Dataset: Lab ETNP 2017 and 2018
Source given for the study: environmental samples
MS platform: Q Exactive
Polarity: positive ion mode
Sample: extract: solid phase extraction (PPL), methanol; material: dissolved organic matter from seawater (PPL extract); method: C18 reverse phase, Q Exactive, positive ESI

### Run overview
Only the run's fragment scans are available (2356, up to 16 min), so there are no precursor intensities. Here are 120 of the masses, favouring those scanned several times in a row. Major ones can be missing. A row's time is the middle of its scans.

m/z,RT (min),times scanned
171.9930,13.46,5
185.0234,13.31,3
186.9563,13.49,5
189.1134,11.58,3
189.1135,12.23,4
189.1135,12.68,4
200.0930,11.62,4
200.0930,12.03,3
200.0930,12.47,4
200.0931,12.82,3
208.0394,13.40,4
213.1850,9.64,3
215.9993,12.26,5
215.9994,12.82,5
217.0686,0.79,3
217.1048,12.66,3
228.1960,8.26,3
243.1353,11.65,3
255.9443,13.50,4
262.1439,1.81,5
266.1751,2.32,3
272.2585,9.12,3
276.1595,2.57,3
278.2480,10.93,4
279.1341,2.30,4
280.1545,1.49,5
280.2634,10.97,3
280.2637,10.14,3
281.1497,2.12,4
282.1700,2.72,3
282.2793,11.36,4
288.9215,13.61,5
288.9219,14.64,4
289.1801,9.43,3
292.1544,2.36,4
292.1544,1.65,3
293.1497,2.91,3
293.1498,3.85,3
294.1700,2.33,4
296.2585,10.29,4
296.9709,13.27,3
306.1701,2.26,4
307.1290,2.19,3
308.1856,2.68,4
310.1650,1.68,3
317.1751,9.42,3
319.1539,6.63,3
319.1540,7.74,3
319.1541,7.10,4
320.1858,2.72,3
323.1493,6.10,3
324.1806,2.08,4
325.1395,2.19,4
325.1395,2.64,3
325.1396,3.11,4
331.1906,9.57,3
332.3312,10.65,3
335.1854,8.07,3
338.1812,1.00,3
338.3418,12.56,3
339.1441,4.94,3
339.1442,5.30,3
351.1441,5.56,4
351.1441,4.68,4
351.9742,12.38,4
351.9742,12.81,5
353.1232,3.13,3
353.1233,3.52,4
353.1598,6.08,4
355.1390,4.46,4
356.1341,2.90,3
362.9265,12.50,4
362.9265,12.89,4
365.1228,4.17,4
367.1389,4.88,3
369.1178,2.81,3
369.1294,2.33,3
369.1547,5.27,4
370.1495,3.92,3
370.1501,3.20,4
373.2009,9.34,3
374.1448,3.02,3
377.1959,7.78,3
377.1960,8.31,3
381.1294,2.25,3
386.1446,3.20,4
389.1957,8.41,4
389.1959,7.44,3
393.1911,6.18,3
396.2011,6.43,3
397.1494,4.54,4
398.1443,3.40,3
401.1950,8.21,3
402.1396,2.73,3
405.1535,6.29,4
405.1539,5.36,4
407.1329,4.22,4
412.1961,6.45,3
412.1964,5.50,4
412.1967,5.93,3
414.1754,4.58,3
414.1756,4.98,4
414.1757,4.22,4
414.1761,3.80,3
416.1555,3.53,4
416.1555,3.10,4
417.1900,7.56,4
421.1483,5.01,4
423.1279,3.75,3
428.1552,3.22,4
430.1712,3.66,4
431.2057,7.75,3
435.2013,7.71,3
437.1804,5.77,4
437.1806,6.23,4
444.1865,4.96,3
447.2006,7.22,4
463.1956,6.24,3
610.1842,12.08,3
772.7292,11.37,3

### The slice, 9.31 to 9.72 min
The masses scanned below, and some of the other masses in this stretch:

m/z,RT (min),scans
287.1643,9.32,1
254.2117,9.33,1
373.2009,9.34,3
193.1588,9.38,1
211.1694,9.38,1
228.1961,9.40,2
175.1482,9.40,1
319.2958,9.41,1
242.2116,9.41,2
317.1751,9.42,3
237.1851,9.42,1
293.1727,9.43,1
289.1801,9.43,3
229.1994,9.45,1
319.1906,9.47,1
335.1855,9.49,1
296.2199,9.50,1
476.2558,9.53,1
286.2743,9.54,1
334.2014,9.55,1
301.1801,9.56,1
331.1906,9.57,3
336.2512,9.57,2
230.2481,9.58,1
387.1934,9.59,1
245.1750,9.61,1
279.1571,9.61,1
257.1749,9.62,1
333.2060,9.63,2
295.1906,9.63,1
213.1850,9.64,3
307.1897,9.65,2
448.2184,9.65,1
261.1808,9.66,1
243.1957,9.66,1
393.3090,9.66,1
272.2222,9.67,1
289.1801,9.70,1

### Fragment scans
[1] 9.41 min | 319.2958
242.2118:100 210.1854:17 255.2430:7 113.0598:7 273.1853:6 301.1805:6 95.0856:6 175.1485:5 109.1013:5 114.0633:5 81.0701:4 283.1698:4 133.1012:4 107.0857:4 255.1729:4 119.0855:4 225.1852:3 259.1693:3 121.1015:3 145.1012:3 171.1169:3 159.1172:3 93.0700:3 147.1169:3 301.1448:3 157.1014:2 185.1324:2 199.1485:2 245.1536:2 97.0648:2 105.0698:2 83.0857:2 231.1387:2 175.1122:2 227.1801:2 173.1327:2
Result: Small ions: 113.0598 C6H9O2+, 109.1013 C8H13+, 95.0856 C7H11+. Ranked ion formulas (unconfirmed): C17H39N2O3+, score 0.10. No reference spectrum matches.

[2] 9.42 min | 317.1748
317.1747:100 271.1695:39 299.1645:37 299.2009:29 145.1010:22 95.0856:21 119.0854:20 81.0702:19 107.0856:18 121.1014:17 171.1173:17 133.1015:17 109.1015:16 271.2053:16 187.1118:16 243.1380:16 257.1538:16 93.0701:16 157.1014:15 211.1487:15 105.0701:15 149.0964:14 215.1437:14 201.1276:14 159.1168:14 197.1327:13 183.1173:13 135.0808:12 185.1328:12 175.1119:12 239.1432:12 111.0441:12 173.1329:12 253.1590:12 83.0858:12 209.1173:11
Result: C19H25O4+; most likely C19H24O4 as [M+H]+. No structure assigned. Estimated probability 0.71.
Peak formulas, by exact mass: 81.0702 C6H9+; 83.0858 C6H11+; 93.0701 C7H9+; 95.0856 C7H11+; 105.0701 C8H9+; 107.0856 C8H11+; 109.1015 C8H13+; 111.0441 C6H7O2+; 119.0854 C9H11+; 121.1014 C9H13+; 133.1015 C10H13+; 135.0808 C9H11O+; 145.1010 C11H13+; 149.0964 C10H13O+; 157.1014 C12H13+; 159.1168 C12H15+; 171.1173 C13H15+; 173.1329 C13H17+; 175.1119 C12H15O+; 183.1173 C14H15+; 185.1328 C14H17+; 187.1118 C13H15O+; 197.1327 C15H17+; 201.1276 C14H17O+; 209.1173 C12H17O3+; 211.1487 C16H19+; 215.1437 C15H19O+; 239.1432 C17H19O+ (loss of C2H6O3); 243.1380 C16H19O2+ (loss of C3H6O2); 253.1590 C18H21O+ (loss of CH2O2 + H2O); 257.1538 C17H21O2+ (loss of C2H4O2); 271.1695 C18H23O2+ (loss of CH2O2); 299.1645 C19H23O3+ (loss of H2O); 317.1747 C19H25O4+ (precursor)

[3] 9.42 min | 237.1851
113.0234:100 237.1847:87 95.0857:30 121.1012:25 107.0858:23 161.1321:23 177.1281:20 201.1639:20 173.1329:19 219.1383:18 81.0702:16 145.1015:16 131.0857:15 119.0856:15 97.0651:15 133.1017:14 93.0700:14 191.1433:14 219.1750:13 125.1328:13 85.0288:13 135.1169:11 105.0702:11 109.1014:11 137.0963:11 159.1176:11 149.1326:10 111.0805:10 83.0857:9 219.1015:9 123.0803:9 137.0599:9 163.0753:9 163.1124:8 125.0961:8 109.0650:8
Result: Composition C15H25O2+; not identified further. Estimated probability 1.00.
Peak formulas, by exact mass: 81.0702 C6H9+; 83.0857 C6H11+; 85.0288 C4H5O2+; 93.0700 C7H9+; 95.0857 C7H11+; 97.0651 C6H9O+; 105.0702 C8H9+; 107.0858 C8H11+; 109.0650 C7H9O+; 109.1014 C8H13+; 111.0805 C7H11O+; 119.0856 C9H11+; 121.1012 C9H13+; 123.0803 C8H11O+; 125.0961 C8H13O+; 125.1328 C9H17+; 133.1017 C10H13+; 135.1169 C10H15+; 137.0599 C8H9O2+; 137.0963 C9H13O+; 149.1326 C11H17+ (loss of C4H8O2); 159.1176 C12H15+; 161.1321 C12H17+ (loss of C3H8O2); 163.1124 C11H15O+ (loss of C4H10O); 173.1329 C13H17+; 177.1281 C12H17O+ (loss of C3H8O); 191.1433 C13H19O+ (loss of C2H6O); 201.1639 C15H21+ (loss of 2 H2O); 219.1750 C15H23O+ (loss of H2O); 237.1847 C15H25O2+ (precursor)

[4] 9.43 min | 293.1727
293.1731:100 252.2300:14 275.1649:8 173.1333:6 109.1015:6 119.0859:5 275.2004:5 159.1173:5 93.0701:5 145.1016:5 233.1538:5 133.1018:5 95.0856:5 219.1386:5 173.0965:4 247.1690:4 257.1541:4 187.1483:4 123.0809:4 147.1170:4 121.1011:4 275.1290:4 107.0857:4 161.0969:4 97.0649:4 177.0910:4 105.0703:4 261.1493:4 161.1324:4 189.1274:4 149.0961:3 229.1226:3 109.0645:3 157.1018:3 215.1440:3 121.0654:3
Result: C15H26NaO4+; most likely C15H26O4 as [M+Na]+. No structure assigned. This ion alone may not settle the call. Estimated probability 0.89.
Peak formulas, by exact mass: 93.0701 C7H9+; 95.0856 C7H11+; 97.0649 C6H9O+; 105.0703 C8H9+; 107.0857 C8H11+; 109.0645 C7H9O+; 109.1015 C8H13+; 119.0859 C9H11+; 121.0654 C8H9O+; 121.1011 C9H13+; 123.0809 C8H11O+; 133.1018 C10H13+; 145.1016 C11H13+; 147.1170 C11H15+; 149.0961 C10H13O+; 157.1018 C12H13+; 159.1173 C12H15+; 161.0969 C11H13O+; 161.1324 C12H17+; 173.0965 C12H13O+; 173.1333 C13H17+; 187.1483 C14H19+; 189.1274 C13H17O+; 215.1440 C15H19O+; 219.1386 C14H19O2+; 233.1538 C15H21O2+; 293.1731 C15H26NaO4+ (precursor)

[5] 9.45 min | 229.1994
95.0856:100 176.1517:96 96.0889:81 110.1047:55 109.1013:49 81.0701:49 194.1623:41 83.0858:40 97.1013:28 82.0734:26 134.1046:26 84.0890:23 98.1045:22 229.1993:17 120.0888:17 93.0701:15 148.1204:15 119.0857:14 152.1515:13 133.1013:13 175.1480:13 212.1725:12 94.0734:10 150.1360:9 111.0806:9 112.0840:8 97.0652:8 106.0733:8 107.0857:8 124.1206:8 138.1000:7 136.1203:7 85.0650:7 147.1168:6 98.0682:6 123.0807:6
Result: Composition C13H26NO2+; not identified further. The selected precursor is its M+1 isotope peak.

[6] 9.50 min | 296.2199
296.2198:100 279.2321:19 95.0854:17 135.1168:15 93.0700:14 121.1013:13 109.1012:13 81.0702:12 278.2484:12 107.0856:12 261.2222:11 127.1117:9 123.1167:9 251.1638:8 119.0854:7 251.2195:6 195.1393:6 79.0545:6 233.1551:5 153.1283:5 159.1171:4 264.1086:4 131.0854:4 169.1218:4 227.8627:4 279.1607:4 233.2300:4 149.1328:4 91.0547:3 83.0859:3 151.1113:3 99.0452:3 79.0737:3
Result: Composition C15H31NNaO3+; not identified further. This ion alone may not settle the call. Estimated probability 0.91.
Peak formulas, by exact mass: 79.0545 C6H7+; 81.0702 C6H9+; 83.0859 C6H11+; 91.0547 C7H7+; 93.0700 C7H9+; 95.0854 C7H11+; 107.0856 C8H11+; 109.1012 C8H13+; 119.0854 C9H11+; 121.1013 C9H13+; 123.1167 C9H15+; 127.1117 C8H15O+; 131.0854 C10H11+; 135.1168 C10H15+; 149.1328 C11H17+; 151.1113 C10H15O+; 153.1283 C10H17O+; 159.1171 C12H15+; 169.1218 C10H17O2+; 296.2198 C15H31NNaO3+ (precursor)

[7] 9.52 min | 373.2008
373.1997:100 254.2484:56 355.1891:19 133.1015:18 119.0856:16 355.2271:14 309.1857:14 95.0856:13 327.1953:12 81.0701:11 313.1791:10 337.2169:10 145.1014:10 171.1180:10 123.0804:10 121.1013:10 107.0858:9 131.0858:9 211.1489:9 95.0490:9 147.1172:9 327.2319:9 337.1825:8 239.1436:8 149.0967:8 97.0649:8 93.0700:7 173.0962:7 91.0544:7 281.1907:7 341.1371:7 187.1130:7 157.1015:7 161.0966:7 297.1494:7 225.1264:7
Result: Composition C22H29O5+; not identified further. Estimated probability 1.00.
Peak formulas, by exact mass: 81.0701 C6H9+; 91.0544 C7H7+; 93.0700 C7H9+; 95.0490 C6H7O+; 95.0856 C7H11+; 97.0649 C6H9O+; 107.0858 C8H11+; 119.0856 C9H11+; 121.1013 C9H13+; 123.0804 C8H11O+; 131.0858 C10H11+; 133.1015 C10H13+; 145.1014 C11H13+; 147.1172 C11H15+; 149.0967 C10H13O+; 157.1015 C12H13+; 161.0966 C11H13O+; 173.0962 C12H13O+; 211.1489 C16H19+; 239.1436 C17H19O+; 281.1907 C20H25O+ (loss of C2H4O4); 297.1494 C19H21O3+ (loss of C3H8O2); 309.1857 C21H25O2+ (loss of CH2O2 + H2O); 313.1791 C20H25O3+ (loss of C2H4O2); 327.1953 C21H27O3+ (loss of CH2O2); 373.1997 C22H29O5+ (precursor)

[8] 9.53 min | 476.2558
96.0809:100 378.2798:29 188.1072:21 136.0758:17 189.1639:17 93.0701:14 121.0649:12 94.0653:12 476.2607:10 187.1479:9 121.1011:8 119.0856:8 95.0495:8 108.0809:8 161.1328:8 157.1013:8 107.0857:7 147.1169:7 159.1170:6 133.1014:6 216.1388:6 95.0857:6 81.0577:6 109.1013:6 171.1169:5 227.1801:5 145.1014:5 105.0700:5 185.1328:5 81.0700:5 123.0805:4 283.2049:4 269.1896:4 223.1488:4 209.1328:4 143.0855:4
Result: Losses from the precursor: H3PO4 to 378.2798. Small ions: 171.1169 C13H15+, 161.1328 C12H17+, 159.1170 C12H15+, 157.1013 C12H13+, 147.1169 C11H15+, 145.1014 C11H13+, 136.0758 C8H10NO+, 133.1014 C10H13+, 121.1011 C9H13+, 121.0649 C8H9O+, 119.0856 C9H11+, 109.1013 C8H13+, 108.0809 C7H10N+, 107.0857 C8H11+, 96.0809 C6H10N+, 95.0857 C7H11+, 95.0495 C6H7O+, 94.0653 C6H8N+, 93.0701 C7H9+. Often a marker: 136.0758 (tyrosine immonium); isomers are possible. Ranked ion formulas (unconfirmed): C26H39NO5P+, score 0.26. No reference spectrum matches.

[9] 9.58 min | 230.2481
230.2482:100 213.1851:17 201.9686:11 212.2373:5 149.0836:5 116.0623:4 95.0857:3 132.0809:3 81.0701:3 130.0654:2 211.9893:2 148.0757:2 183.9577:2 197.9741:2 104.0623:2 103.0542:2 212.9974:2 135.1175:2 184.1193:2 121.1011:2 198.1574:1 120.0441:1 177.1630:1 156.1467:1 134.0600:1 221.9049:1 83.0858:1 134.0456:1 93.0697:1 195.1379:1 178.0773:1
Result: Best ion formula, uncertain: C14H32NO+. This scan alone may not settle the call.

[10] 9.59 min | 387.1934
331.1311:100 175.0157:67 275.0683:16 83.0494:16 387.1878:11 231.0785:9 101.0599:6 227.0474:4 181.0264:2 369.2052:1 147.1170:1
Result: Losses from the precursor: C4H8 to 331.1311. Ranked ion formulas (unconfirmed): C19H32O6P+, score 0.55; C24H28NaO3+, score 0.08. Top candidate: [M+H]+ of C19H31O6P. If C19H32O6P+: assigned product ions: 331.1311 C15H24O6P+, 275.0683 C11H16O6P+, 231.0785 C10H16O4P+, 227.0474 C10H12O4P+, 175.0157 C6H8O4P+, 101.0599 C5H9O2+, 83.0494 C5H7O+. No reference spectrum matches.

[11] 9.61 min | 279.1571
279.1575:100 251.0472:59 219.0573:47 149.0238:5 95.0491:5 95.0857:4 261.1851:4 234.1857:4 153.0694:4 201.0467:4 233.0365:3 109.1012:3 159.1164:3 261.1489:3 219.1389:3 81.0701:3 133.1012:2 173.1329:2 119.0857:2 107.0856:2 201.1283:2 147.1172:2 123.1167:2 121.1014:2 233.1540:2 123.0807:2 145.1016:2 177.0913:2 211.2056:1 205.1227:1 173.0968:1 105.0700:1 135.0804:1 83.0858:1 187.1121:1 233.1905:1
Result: Best ion formula, uncertain: C14H24NaO4+.

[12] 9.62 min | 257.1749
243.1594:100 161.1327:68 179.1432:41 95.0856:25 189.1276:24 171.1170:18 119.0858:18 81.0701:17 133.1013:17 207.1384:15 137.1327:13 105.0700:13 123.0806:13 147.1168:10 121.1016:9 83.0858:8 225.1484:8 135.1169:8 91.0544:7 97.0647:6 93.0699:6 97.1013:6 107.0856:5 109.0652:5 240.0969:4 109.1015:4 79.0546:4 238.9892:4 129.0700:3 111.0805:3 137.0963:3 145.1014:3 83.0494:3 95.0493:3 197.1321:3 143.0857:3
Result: A weak lead: FA 13:2;O2 methyl ester, C14H24O4, [M+H]+. Estimated probability 0.56.
Peak formulas, by exact mass: 81.0701 C6H9+; 83.0858 C6H11+; 91.0544 C7H7+; 93.0699 C7H9+; 95.0856 C7H11+; 97.0647 C6H9O+; 97.1013 C7H13+; 105.0700 C8H9+; 107.0856 C8H11+; 109.0652 C7H9O+; 109.1015 C8H13+; 119.0858 C9H11+; 121.1016 C9H13+; 123.0806 C8H11O+; 133.1013 C10H13+; 135.1169 C10H15+; 137.1327 C10H17+; 147.1168 C11H15+; 161.1327 C12H17+; 171.1170 C13H15+; 179.1432 C12H19O+ (loss of C2H6O3); 189.1276 C13H17O+; 207.1384 C13H19O2+; 225.1484 C13H21O3+ (loss of CH4O); 243.1594 C13H23O4+ (loss of CH2)

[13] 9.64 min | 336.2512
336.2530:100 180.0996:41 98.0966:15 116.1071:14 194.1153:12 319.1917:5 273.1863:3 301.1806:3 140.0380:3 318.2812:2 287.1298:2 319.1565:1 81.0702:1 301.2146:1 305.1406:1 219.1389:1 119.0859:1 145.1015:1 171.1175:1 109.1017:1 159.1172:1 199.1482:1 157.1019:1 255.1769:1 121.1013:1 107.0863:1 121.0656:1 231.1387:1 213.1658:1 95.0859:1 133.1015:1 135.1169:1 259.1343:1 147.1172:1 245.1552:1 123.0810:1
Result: Best ion formula, uncertain: C18H35NNaO3+. This scan alone may not settle the call. Estimated probability 0.81.
Peak formulas, by exact mass: 98.0966 C6H12N+; 116.1071 C6H14NO+; 180.0996 C8H15NNaO2+; 194.1153 C9H17NNaO2+; 336.2530 C18H35NNaO3+ (precursor)

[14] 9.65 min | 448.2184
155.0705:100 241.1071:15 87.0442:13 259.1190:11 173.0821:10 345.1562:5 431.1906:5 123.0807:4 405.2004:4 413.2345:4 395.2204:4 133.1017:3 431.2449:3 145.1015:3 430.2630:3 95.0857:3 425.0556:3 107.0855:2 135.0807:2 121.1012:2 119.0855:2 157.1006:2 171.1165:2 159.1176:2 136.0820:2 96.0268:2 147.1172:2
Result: [M+NH4]+ of C20H30O10; best candidate, uncertain: CC1CC(=O)OC(C)CC(=O)OC(C)CC(=O)OC(C)CC(=O)OC(C)CC(=O)O1. Estimated probability 0.64.
Chance of each structure for C20H30O10 [M+NH4]+: CC1CC(=O)OC(C)CC(=O)OC(C)CC(=O)OC(C)CC(=O)OC(C)CC(=O)O1 (0.64); CCC1OC(=O)C(CC)OC(=O)C(CC)OC(=O)C(CC)OC(=O)C(CC)OC1=O (0.03); other (0.33)
Peak formulas, by exact mass: 87.0442 C4H7O2+; 123.0807 C8H11O+; 155.0705 C8H11O3+; 241.1071 C12H17O5+; 431.1906 C20H31O10+ (loss of NH3)

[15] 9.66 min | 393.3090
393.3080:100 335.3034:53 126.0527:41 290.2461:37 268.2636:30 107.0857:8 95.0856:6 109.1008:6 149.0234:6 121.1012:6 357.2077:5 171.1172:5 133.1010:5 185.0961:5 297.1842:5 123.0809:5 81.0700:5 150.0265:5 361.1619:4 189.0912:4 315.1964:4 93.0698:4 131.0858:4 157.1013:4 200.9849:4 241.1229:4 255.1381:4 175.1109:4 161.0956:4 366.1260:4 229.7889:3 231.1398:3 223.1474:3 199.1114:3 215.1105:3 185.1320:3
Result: [M+Na]+ of C21H42N2O3; a weak lead is Myristamidopropyl betaine, CCCCCCCCCCCCCC(=O)NCCC[N+](C)(C)CC(=O)[O-] or something close to it. Estimated probability 0.64. Class: Carboxylic acids and derivatives.
Peak formulas, by exact mass: 81.0700 C6H9+; 93.0698 C7H9+; 95.0856 C7H11+; 107.0857 C8H11+; 109.1008 C8H13+; 121.1012 C9H13+; 123.0809 C8H11O+; 126.0527 C4H9NNaO2+; 131.0858 C10H11+; 133.1010 C10H13+; 157.1013 C12H13+; 161.0956 C11H13O+; 171.1172 C13H15+; 175.1109 C12H15O+; 185.1320 C14H17+; 268.2636 C17H34NO+; 290.2461 C17H33NNaO+; 335.3034 C19H40N2NaO+ (loss of C2H2O2); 393.3080 C21H42N2NaO3+ (precursor)

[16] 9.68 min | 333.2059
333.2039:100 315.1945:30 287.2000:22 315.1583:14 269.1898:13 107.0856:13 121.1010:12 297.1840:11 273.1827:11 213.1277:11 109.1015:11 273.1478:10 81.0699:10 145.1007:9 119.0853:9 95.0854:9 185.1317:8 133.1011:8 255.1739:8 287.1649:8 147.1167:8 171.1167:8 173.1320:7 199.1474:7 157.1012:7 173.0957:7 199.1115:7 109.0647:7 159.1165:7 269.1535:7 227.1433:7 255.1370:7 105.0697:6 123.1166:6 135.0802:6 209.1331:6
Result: Losses from the precursor: H2O to 315.1945, 2 H2O to 297.1840, CH2O2 to 287.2000, CH2O2 + H2O to 269.1898. Small ions: 173.0957 C12H13O+, 171.1167 C13H15+, 159.1165 C12H15+, 157.1012 C12H13+, 147.1167 C11H15+, 135.0802 C9H11O+, 133.1011 C10H13+, 123.1166 C9H15+, 121.1010 C9H13+, 119.0853 C9H11+, 109.1015 C8H13+, 109.0647 C7H9O+, 107.0856 C8H11+, 105.0697 C8H9+, 95.0854 C7H11+, 81.0699 C6H9+. No formula scored well. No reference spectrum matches.

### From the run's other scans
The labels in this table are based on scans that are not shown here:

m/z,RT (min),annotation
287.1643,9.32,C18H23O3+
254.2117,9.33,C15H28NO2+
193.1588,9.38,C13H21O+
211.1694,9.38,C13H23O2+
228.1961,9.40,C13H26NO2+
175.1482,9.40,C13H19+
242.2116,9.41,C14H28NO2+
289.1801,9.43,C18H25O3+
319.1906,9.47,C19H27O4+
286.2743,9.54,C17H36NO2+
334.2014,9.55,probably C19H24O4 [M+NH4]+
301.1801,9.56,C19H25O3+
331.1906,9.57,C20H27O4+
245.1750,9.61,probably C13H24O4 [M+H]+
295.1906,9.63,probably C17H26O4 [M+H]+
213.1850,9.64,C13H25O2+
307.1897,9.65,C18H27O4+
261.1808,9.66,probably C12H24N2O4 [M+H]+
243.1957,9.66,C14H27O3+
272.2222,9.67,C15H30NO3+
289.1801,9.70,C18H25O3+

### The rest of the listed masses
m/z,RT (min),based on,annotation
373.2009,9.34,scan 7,C22H29O5+
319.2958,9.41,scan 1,unlabelled
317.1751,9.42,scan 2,probably C19H24O4 [M+H]+
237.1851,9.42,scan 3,C15H25O2+
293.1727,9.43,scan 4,probably C15H26O4 [M+Na]+
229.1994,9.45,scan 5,perhaps an isotope peak of C13H26NO2+
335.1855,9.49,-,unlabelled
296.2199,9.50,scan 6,probably C15H31NNaO3+
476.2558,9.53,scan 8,unlabelled
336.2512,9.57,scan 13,tentatively C18H35NNaO3+
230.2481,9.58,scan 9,tentatively C14H32NO+
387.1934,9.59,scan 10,unlabelled
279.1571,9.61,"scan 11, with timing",probably [M+Na]+ of the molecule that gives 257.1749 (tentatively FA 13:2;O2 methyl ester)
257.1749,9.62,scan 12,"tentatively FA 13:2;O2 methyl ester, C14H24O4 [M+H]+"
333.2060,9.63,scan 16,unlabelled
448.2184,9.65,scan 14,"tentatively CC1CC(=O)OC(C)CC(=O)OC(C)CC(=O)OC(C)CC(=O)OC(C)CC(=O)O1, C20H30O10 [M+NH4]+, usually a lab contaminant"
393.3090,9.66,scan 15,"tentatively Myristamidopropyl betaine or an isomer, C21H42N2O3 [M+Na]+, usually a lab contaminant"

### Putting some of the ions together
- At 9.62 min, 2 masses probably come from one molecule, tentatively FA 13:2;O2 methyl ester (C14H24O4): 257.1749 [M+H]+ and 279.1571 [M+Na]+.